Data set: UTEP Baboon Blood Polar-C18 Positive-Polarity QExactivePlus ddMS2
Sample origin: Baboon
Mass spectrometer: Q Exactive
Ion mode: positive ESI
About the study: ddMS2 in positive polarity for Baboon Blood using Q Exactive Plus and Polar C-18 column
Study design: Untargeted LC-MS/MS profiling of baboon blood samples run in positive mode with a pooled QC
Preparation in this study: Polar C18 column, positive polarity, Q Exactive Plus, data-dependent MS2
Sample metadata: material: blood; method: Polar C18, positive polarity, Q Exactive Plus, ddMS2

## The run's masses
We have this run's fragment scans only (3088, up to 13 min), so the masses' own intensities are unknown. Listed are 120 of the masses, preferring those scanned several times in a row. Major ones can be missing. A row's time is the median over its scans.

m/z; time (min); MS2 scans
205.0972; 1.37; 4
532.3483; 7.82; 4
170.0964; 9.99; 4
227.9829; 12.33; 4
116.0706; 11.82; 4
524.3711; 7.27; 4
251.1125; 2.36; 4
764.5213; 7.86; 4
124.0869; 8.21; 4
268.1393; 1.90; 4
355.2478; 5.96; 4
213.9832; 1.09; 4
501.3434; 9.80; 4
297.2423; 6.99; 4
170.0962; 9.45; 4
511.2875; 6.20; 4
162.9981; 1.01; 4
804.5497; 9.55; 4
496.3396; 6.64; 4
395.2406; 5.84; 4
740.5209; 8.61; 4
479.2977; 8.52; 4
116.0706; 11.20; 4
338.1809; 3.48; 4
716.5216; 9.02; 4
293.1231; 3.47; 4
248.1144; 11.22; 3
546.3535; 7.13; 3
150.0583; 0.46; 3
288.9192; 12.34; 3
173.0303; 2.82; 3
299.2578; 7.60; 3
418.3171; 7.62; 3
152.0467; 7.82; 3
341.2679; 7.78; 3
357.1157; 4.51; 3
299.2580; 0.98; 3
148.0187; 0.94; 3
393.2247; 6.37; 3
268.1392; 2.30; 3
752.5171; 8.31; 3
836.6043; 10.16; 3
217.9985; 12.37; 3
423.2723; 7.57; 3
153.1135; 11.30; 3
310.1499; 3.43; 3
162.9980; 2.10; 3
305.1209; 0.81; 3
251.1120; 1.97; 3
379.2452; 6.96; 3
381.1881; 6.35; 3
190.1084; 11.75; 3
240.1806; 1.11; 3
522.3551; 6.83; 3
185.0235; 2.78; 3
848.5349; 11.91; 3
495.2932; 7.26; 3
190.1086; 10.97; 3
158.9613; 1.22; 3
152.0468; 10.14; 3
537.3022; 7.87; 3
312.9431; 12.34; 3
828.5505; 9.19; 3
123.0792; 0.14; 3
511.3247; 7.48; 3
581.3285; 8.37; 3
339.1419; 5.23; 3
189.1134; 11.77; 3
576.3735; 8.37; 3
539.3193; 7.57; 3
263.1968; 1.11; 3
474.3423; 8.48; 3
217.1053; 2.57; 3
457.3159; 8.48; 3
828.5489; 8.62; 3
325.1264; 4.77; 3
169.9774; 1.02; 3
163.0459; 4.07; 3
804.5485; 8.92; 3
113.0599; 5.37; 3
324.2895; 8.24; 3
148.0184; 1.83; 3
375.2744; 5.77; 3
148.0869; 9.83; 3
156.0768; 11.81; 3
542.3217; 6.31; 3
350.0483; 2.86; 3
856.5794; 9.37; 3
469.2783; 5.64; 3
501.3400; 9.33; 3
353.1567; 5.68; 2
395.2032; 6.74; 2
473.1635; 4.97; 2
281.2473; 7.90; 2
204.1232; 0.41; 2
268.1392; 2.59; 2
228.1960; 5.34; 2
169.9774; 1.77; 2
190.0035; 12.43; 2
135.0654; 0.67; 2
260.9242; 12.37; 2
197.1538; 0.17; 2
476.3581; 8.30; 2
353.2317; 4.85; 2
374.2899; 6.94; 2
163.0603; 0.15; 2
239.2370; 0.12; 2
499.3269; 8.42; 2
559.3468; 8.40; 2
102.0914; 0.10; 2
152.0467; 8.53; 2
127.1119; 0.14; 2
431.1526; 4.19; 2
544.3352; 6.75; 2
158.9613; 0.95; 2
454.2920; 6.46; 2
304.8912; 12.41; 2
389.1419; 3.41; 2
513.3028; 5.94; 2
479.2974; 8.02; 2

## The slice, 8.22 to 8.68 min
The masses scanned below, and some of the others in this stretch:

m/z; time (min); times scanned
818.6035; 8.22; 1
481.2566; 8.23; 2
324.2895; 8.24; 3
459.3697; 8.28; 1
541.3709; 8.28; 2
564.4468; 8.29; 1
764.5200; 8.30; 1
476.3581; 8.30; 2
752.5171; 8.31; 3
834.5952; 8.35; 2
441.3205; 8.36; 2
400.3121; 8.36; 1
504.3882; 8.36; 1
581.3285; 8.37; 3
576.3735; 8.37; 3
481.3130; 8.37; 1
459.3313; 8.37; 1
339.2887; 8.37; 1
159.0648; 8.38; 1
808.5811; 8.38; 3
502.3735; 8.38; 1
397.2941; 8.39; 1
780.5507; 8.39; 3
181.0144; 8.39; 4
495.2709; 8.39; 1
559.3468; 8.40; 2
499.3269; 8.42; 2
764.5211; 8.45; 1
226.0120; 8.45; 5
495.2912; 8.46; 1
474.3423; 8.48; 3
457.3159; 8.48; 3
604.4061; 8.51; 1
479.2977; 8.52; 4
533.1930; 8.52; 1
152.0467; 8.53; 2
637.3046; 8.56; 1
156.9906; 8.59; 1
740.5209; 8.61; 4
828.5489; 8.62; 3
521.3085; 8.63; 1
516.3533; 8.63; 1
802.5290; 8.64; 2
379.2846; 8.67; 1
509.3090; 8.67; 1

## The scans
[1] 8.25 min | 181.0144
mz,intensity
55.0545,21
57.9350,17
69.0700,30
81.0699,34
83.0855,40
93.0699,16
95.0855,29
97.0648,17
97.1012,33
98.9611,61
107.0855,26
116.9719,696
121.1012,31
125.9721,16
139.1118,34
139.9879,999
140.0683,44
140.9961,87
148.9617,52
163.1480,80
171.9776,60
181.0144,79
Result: Reads as inorganic or metal-containing ion. Estimated probability 0.80.

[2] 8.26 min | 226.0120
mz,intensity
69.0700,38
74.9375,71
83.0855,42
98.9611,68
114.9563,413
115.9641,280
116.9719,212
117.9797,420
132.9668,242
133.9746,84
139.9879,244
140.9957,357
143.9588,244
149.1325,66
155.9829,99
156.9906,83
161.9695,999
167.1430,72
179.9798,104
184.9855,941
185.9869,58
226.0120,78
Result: Reads as inorganic or metal-containing ion. Estimated probability 0.80.

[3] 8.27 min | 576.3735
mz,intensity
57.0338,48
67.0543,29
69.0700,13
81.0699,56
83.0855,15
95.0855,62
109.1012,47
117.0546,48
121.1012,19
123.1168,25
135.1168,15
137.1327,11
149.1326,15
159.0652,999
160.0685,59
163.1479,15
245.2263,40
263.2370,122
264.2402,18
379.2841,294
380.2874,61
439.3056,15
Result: [M+NH4]+ of C29H50O10; a weak lead is 2,3-diacetyloxypropyl 9,10-diacetyloxyoctadecanoate, CCCCCCCCC(OC(C)=O)C(CCCCCCCC(=O)OCC(COC(C)=O)OC(C)=O)OC(C)=O or something close to it. Estimated probability 0.51.
Structure candidates for C29H50O10 [M+NH4]+, most likely first:
- 11% 2,3-diacetyloxypropyl 9,10-diacetyloxyoctadecanoate, CCCCCCCCC(OC(C)=O)C(CCCCCCCC(=O)OCC(COC(C)=O)OC(C)=O)OC(C)=O
- 3% 1,3-diacetyloxypropan-2-yl 9,10-diacetyloxyoctadecanoate, CCCCCCCCC(OC(C)=O)C(CCCCCCCC(=O)OC(COC(C)=O)COC(C)=O)OC(C)=O
- 86% something else
Peak assignments:
- 57.0338 C3H5O+
- 81.0699 C6H9+
- 95.0855 C7H11+
- 109.1012 C8H13+
- 117.0546 C5H9O3+
- 159.0652 C7H11O4+
- 263.2370 C18H31O+
- 379.2841 C23H39O4+

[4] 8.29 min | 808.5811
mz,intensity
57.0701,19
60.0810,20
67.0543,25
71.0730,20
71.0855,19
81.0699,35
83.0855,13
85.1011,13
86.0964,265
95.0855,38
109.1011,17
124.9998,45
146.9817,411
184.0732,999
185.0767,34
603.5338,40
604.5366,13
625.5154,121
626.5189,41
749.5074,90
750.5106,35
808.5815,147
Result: Ion formula probably C44H84NNaO8P+. Estimated probability 0.52.
Peak assignments:
- 86.0964 C5H12N+
- 146.9817 C2H5NaO4P+
- 749.5074 C41H75NaO8P+ loss of C3H9N
- 808.5815 precursor

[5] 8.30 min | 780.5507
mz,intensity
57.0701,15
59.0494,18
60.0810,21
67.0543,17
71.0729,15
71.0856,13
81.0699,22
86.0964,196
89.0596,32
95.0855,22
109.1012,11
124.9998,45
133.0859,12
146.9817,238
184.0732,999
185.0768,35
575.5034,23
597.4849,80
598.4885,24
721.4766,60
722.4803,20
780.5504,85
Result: Likely the lipid PC 36:5 (C44H78NO8P, [M+H]+). Estimated probability 0.82.
Peak assignments:
- 86.0964 C5H12N+
- 124.9998 C2H6O4P+
- 184.0732 C5H15NO4P+
- 597.4849 C32H70O7P+
- 780.5504 precursor

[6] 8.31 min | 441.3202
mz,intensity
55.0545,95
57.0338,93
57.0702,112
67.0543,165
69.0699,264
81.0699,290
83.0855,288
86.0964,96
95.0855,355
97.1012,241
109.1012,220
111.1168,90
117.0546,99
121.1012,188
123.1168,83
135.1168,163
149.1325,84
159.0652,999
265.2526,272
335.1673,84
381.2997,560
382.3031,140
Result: Likely formula C25H44O6 ([M+H]+, ion C25H45O6+). Estimated probability 0.98. Class: Glycerolipids.
Peak assignments:
- 55.0545 C4H7+
- 57.0338 C3H5O+
- 57.0702 C4H9+
- 67.0543 C5H7+
- 69.0699 C5H9+
- 81.0699 C6H9+
- 83.0855 C6H11+
- 95.0855 C7H11+
- 97.1012 C7H13+
- 109.1012 C8H13+
- 111.1168 C8H15+
- 117.0546 C5H9O3+
- 121.1012 C9H13+
- 123.1168 C9H15+
- 135.1168 C10H15+
- 149.1325 C11H17+
- 159.0652 C7H11O4+
- 265.2526 C18H33O+
- 381.2997 C23H41O4+ loss of C2H4O2

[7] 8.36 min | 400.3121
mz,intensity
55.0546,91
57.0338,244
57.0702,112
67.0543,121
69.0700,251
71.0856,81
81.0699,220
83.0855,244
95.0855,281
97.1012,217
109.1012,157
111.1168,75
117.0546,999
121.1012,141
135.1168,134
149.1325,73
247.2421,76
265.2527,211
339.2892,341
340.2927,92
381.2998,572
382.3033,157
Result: Small ions: 149.1325 C11H17+, 135.1168 C10H15+, 121.1012 C9H13+, 117.0546 C5H9O3+, 111.1168 C8H15+, 109.1012 C8H13+, 97.1012 C7H13+, 95.0855 C7H11+, 83.0855 C6H11+, 81.0699 C6H9+, 71.0856 C5H11+, 69.0700 C5H9+, 67.0543 C5H7+, 57.0702 C4H9+, 57.0338 C3H5O+, 55.0546 C4H7+. No formula scored well. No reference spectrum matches.

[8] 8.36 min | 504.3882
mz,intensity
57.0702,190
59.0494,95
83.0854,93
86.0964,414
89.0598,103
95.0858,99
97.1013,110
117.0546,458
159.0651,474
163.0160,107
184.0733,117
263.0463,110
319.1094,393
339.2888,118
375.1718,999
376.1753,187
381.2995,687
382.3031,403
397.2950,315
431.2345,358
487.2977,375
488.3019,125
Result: Small ions: 117.0546 C5H9O3+, 97.1013 C7H13+, 95.0858 C7H11+, 89.0598 C4H9O2+, 86.0964 C5H12N+, 83.0854 C6H11+, 59.0494 C3H7O+, 57.0702 C4H9+. No formula scored well. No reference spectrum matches.

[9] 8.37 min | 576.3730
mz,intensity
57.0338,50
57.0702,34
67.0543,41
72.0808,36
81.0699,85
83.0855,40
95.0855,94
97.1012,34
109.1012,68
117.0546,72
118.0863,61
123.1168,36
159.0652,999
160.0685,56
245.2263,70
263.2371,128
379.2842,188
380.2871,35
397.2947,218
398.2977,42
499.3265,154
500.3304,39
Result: [M+NH4]+ of C29H50O10; a weak lead is 2,3-diacetyloxypropyl 9,10-diacetyloxyoctadecanoate, CCCCCCCCC(OC(C)=O)C(CCCCCCCC(=O)OCC(COC(C)=O)OC(C)=O)OC(C)=O or something close to it. Estimated probability 0.52.
Structure candidates for C29H50O10 [M+NH4]+, most likely first:
- 30% 2,3-diacetyloxypropyl 9,10-diacetyloxyoctadecanoate, CCCCCCCCC(OC(C)=O)C(CCCCCCCC(=O)OCC(COC(C)=O)OC(C)=O)OC(C)=O
- 6% 1,3-diacetyloxypropan-2-yl 9,10-diacetyloxyoctadecanoate, CCCCCCCCC(OC(C)=O)C(CCCCCCCC(=O)OC(COC(C)=O)COC(C)=O)OC(C)=O
- 64% something else
Peak assignments:
- 57.0338 C3H5O+
- 67.0543 C5H7+
- 81.0699 C6H9+
- 95.0855 C7H11+
- 109.1012 C8H13+
- 117.0546 C5H9O3+
- 159.0652 C7H11O4+
- 245.2263 C18H29+
- 263.2371 C18H31O+
- 379.2842 C23H39O4+
- 397.2947 C23H41O5+
- 499.3265 C27H47O8+ loss of C2H7NO2

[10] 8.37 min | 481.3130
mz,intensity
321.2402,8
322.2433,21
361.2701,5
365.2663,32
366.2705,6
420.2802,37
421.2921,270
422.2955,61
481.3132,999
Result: [M+Na]+ of C25H46O7; a weak lead is CCCCCCCCCCCCCCCC(CC(=O)OC(CO)COC(C)=O)OC(C)=O or something close to it. Estimated probability 0.51.
Structure candidates for C25H46O7 [M+Na]+, most likely first:
- 16% CCCCCCCCCCCCCCCC(CC(=O)OC(CO)COC(C)=O)OC(C)=O
- 84% something else
Peak assignments:
- 365.2663 C20H38NaO4+
- 421.2921 C23H42NaO5+ loss of C2H4O2
- 481.3132 precursor

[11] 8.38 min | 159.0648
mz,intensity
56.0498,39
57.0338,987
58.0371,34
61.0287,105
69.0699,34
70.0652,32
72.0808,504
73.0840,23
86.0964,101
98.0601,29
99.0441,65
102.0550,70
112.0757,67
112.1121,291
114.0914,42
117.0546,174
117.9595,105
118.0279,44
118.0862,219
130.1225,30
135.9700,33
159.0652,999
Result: Losses from the precursor: C2H2O to 117.0546. Small ions: 117.0546 C5H9O3+, 102.0550 C4H8NO2+, 99.0441 C5H7O2+, 61.0287 C2H5O2+, 57.0338 C3H5O+. No formula scored well. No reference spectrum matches.

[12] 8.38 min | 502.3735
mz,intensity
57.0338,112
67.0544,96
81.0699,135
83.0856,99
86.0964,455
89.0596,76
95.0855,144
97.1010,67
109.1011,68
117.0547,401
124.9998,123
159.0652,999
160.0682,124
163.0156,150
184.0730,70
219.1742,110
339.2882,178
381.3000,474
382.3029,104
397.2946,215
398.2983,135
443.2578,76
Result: Ion formula probably C27H52NO7+. Estimated probability 0.69.
Peak assignments:
- 57.0338 C3H5O+
- 67.0544 C5H7+
- 81.0699 C6H9+
- 83.0856 C6H11+
- 95.0855 C7H11+
- 97.1010 C7H13+
- 109.1011 C8H13+
- 117.0547 C5H9O3+
- 159.0652 C7H11O4+
- 219.1742 C15H23O+
- 339.2882 C21H39O3+
- 381.3000 C23H41O4+
- 397.2946 C23H41O5+

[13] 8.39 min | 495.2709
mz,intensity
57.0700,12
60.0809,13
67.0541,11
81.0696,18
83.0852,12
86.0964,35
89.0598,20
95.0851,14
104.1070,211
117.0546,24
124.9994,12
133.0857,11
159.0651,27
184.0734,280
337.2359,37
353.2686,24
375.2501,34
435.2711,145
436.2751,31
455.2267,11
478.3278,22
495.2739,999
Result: Small ions: 117.0546 C5H9O3+, 104.1070 C5H14NO+, 89.0598 C4H9O2+, 86.0964 C5H12N+, 81.0696 C6H9+. Ranked ion formulas (unconfirmed): C25H39N2O8+, score 0.16. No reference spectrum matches.

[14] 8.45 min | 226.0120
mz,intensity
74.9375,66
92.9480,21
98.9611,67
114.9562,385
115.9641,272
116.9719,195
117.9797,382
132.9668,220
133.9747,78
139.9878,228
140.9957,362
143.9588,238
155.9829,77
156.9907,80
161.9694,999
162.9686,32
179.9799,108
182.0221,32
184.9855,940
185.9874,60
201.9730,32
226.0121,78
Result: Reads as inorganic or metal-containing ion. Estimated probability 0.80.

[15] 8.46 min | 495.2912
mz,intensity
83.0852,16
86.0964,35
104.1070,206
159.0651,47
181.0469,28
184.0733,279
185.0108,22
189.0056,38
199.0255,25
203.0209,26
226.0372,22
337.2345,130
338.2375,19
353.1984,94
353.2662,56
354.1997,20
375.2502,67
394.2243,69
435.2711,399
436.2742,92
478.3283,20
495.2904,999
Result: Losses from the precursor: C2H4O2 to 435.2711. Small ions: 104.1070 C5H14NO+, 86.0964 C5H12N+. No formula scored well. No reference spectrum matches.

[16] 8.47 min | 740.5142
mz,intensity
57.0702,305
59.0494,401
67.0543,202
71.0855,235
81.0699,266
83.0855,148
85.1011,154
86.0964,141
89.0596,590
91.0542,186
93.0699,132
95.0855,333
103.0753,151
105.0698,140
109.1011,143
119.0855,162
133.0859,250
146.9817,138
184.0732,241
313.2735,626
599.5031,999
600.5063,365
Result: Small ions: 133.0859 C6H13O3+, 119.0855 C9H11+, 109.1011 C8H13+, 105.0698 C8H9+, 103.0753 C5H11O2+, 95.0855 C7H11+, 93.0699 C7H9+, 91.0542 C7H7+, 89.0596 C4H9O2+, 86.0964 C5H12N+, 85.1011 C6H13+, 83.0855 C6H11+, 81.0699 C6H9+, 71.0855 C5H11+, 67.0543 C5H7+, 59.0494 C3H7O+, 57.0702 C4H9+. No formula scored well. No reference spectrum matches.

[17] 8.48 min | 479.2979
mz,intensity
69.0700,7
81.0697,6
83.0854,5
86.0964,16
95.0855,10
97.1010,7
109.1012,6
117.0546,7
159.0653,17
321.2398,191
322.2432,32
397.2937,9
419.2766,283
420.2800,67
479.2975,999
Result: Ion formula probably C25H44NaO7+.
Peak assignments:
- 159.0653 C7H11O4+
- 321.2398 C18H34NaO3+
- 419.2766 C23H40NaO5+ loss of C2H4O2
- 479.2975 precursor

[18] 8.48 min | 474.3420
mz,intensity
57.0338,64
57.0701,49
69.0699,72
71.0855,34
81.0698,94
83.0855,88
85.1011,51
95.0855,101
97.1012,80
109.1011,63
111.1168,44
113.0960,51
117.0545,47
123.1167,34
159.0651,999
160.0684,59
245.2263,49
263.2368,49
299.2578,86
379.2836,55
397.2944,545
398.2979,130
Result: Ion formula probably C25H48NO7+.
Peak assignments:
- 57.0338 C3H5O+
- 57.0701 C4H9+
- 69.0699 C5H9+
- 81.0698 C6H9+
- 83.0855 C6H11+
- 85.1011 C6H13+
- 95.0855 C7H11+
- 97.1012 C7H13+
- 109.1011 C8H13+
- 111.1168 C8H15+
- 113.0960 C7H13O+
- 117.0545 C5H9O3+
- 159.0651 C7H11O4+
- 245.2263 C18H29+
- 263.2368 C18H31O+
- 299.2578 C18H35O3+
- 379.2836 C23H39O4+
- 397.2944 C23H41O5+ loss of C2H7NO2

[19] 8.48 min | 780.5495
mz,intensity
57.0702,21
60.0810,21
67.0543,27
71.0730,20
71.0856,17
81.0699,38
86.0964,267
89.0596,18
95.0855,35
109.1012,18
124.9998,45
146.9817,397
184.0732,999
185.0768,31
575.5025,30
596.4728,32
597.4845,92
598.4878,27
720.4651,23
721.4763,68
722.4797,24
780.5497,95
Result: Likely the lipid PC 36:5 (C44H78NO8P, [M+H]+). Estimated probability 0.81.
Peak assignments:
- 86.0964 C5H12N+
- 124.9998 C2H6O4P+
- 184.0732 C5H15NO4P+
- 597.4845 C32H70O7P+
- 780.5497 precursor

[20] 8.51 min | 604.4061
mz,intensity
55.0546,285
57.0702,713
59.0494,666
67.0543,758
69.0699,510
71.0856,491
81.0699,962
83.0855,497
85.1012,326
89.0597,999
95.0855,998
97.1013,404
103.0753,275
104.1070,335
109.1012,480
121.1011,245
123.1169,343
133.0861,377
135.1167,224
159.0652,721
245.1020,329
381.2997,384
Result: Ranked ion formulas (unconfirmed): C31H58NO10+, score 0.74. Under C31H58NO10+: assigned product ions: 381.2997 C23H41O4+, 245.1020 C11H17O6+, 159.0652 C7H11O4+, 135.1167 C10H15+, 133.0861 C6H13O3+, 123.1169 C9H15+, 121.1011 C9H13+, 109.1012 C8H13+, 103.0753 C5H11O2+, 97.1013 C7H13+, 95.0855 C7H11+, 89.0597 C4H9O2+, 85.1012 C6H13+, 83.0855 C6H11+, 81.0699 C6H9+, 71.0856 C5H11+, 69.0699 C5H9+, 67.0543 C5H7+, 59.0494 C3H7O+, 57.0702 C4H9+, 55.0546 C4H7+. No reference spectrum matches.

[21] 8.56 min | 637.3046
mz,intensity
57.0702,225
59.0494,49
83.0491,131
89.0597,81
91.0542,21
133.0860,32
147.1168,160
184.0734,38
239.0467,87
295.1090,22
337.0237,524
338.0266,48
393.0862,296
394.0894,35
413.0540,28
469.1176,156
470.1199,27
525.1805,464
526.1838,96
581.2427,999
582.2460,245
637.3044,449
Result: Ion formula probably C33H51O8P2+. Estimated probability 0.58.
Structure candidates for C33H50O8P2 [M+H]+, most likely first:
- 47% CC(C)(C)c1ccc(OP2(=O)OCC3(CO2)COP(=O)(Oc2ccc(C(C)(C)C)cc2C(C)(C)C)OC3)c(C(C)(C)C)c1
- 53% something else
Peak assignments:
- 57.0702 C4H9+
- 59.0494 C3H7O+
- 83.0491 C5H7O+
- 147.1168 C11H15+
- 239.0467 C11H12O4P+
- 337.0237 C11H15O8P2+
- 393.0862 C15H23O8P2+
- 469.1176 C21H27O8P2+
- 525.1805 C25H35O8P2+
- 581.2427 C29H43O8P2+ loss of C4H8
- 637.3044 precursor

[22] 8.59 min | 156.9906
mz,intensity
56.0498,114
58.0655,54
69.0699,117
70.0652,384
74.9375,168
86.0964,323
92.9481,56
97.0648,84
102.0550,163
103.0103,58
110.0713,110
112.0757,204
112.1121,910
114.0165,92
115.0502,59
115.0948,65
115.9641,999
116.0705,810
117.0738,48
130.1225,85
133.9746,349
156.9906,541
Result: No formula scored well. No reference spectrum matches.

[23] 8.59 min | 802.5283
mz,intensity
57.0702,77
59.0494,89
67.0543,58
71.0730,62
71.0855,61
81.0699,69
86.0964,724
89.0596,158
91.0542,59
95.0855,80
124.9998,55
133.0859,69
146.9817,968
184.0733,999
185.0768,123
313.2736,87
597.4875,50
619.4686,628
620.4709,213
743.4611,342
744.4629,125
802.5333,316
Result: Small ions: 133.0859 C6H13O3+, 95.0855 C7H11+, 91.0542 C7H7+, 89.0596 C4H9O2+, 86.0964 C5H12N+, 81.0699 C6H9+, 71.0855 C5H11+, 67.0543 C5H7+, 59.0494 C3H7O+, 57.0702 C4H9+. No formula scored well. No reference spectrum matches.

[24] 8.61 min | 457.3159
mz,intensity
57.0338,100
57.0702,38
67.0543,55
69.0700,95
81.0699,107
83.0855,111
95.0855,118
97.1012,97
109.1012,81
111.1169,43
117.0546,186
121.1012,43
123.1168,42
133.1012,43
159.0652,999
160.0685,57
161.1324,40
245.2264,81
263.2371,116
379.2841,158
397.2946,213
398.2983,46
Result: Ion formula probably C25H45O7+.
Peak assignments:
- 57.0338 C3H5O+
- 67.0543 C5H7+
- 69.0700 C5H9+
- 81.0699 C6H9+
- 83.0855 C6H11+
- 95.0855 C7H11+
- 97.1012 C7H13+
- 109.1012 C8H13+
- 111.1169 C8H15+
- 117.0546 C5H9O3+
- 121.1012 C9H13+
- 123.1168 C9H15+
- 133.1012 C10H13+
- 159.0652 C7H11O4+
- 161.1324 C12H17+
- 245.2264 C18H29+
- 263.2371 C18H31O+
- 379.2841 C23H39O4+ loss of C2H6O3
- 397.2946 C23H41O5+ loss of C2H4O2

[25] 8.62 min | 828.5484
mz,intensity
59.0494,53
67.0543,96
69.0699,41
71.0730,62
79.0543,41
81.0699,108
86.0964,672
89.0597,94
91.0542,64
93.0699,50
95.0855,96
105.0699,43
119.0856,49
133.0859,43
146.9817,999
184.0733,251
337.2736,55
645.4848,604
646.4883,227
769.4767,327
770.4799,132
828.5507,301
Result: Likely formula C46H80NO8P ([M+Na]+, ion C46H80NNaO8P+). Estimated probability 0.83.
Peak assignments:
- 59.0494 C3H7O+
- 67.0543 C5H7+
- 69.0699 C5H9+
- 79.0543 C6H7+
- 81.0699 C6H9+
- 86.0964 C5H12N+
- 91.0542 C7H7+
- 93.0699 C7H9+
- 95.0855 C7H11+
- 105.0699 C8H9+
- 119.0856 C9H11+
- 146.9817 C2H5NaO4P+
- 337.2736 C21H37O3+
- 769.4767 C43H71NaO8P+ loss of C3H9N
- 828.5507 precursor

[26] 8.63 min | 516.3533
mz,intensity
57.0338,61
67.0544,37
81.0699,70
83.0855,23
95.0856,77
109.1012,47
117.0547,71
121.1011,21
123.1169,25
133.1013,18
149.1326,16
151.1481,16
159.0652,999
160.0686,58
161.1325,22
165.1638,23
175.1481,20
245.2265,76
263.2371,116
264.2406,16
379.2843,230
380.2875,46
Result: [M+NH4]+ of C27H46O8; a weak lead is 2,3-diacetyloxypropyl 12-acetyloxyoctadec-9-enoate, CCCCCCC(CC=CCCCCCCCC(=O)OCC(COC(C)=O)OC(C)=O)OC(C)=O or something close to it. Estimated probability 0.56.
Peak assignments:
- 57.0338 C3H5O+
- 81.0699 C6H9+
- 95.0856 C7H11+
- 109.1012 C8H13+
- 117.0547 C5H9O3+
- 159.0652 C7H11O4+
- 245.2265 C18H29+
- 263.2371 C18H31O+
- 379.2843 C23H39O4+

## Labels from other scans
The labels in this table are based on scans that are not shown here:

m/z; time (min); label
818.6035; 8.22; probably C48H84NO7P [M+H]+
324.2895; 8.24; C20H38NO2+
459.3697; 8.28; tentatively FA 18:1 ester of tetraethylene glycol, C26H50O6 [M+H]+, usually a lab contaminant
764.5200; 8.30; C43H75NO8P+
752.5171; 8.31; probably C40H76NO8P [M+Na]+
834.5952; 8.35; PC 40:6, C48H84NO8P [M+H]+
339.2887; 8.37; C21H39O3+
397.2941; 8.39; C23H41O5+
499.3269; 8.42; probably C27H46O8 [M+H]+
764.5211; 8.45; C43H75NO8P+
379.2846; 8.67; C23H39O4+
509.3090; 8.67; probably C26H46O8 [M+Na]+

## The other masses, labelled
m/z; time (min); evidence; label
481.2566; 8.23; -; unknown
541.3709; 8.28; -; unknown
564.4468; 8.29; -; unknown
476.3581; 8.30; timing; probably [M+NH4]+ of the molecule that gives 481.3130 (C25H46O7)
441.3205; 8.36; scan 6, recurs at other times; probably C25H44O6 [M+H]+ (perhaps background, or a peak's tail)
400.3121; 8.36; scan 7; unknown
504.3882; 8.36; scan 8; unknown
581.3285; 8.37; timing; probably [M+Na]+ of the molecule that gives 576.3735 (C29H50O10)
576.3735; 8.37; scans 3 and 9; tentatively 2,3-diacetyloxypropyl 9,10-diacetyloxyoctadecanoate or an isomer, C29H50O10 [M+NH4]+
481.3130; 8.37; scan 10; tentatively CCCCCCCCCCCCCCCC(CC(=O)OC(CO)COC(C)=O)OC(C)=O or an isomer, C25H46O7 [M+Na]+
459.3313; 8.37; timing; probably [M+H]+ of the molecule that gives 481.3130 (C25H46O7)
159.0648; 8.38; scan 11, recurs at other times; unknown (perhaps background, or a peak's tail)
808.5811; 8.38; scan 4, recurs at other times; tentatively C44H84NNaO8P+ (perhaps background, or a peak's tail)
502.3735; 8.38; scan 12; tentatively C27H52NO7+
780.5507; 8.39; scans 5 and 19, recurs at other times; likely PC 36:5, C44H78NO8P [M+H]+ (perhaps background, or a peak's tail)
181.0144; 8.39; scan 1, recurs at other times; probably an inorganic or metal-containing ion (perhaps background, or a peak's tail)
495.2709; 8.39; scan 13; unknown
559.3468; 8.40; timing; probably [M+H]+ of the molecule that gives 576.3735 (C29H50O10)
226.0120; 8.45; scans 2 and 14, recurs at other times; probably an inorganic or metal-containing ion (perhaps background, or a peak's tail)
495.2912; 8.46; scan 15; unknown
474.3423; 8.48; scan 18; tentatively C25H48NO7+
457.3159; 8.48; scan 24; tentatively C25H45O7+
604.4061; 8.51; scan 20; unknown
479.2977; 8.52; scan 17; tentatively C25H44NaO7+
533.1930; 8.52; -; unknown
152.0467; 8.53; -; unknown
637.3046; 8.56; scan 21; tentatively C33H51O8P2+
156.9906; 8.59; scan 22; unknown
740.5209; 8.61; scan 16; unknown
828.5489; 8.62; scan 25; probably C46H80NO8P [M+Na]+
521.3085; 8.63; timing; probably [M+Na]+ of the molecule that gives 516.3533 (C27H46O8)
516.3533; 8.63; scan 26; tentatively 2,3-diacetyloxypropyl 12-acetyloxyoctadec-9-enoate or an isomer, C27H46O8 [M+NH4]+
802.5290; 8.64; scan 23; unknown

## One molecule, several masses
- At 8.37 min, 3 masses probably come from one molecule, tentatively 2,3-diacetyloxypropyl 9,10-diacetyloxyoctadecanoate or an isomer (C29H50O10): 576.3735 [M+NH4]+, 559.3468 [M+H]+ and 581.3285 [M+Na]+.
- At 8.37 min, 3 masses probably come from one molecule, tentatively CCCCCCCCCCCCCCCC(CC(=O)OC(CO)COC(C)=O)OC(C)=O or an isomer (C25H46O7): 481.3130 [M+Na]+, 459.3313 [M+H]+ and 476.3581 [M+NH4]+.
- At 8.63 min, 2 masses probably come from one molecule, tentatively 2,3-diacetyloxypropyl 12-acetyloxyoctadec-9-enoate or an isomer (C27H46O8): 516.3533 [M+NH4]+ and 521.3085 [M+Na]+.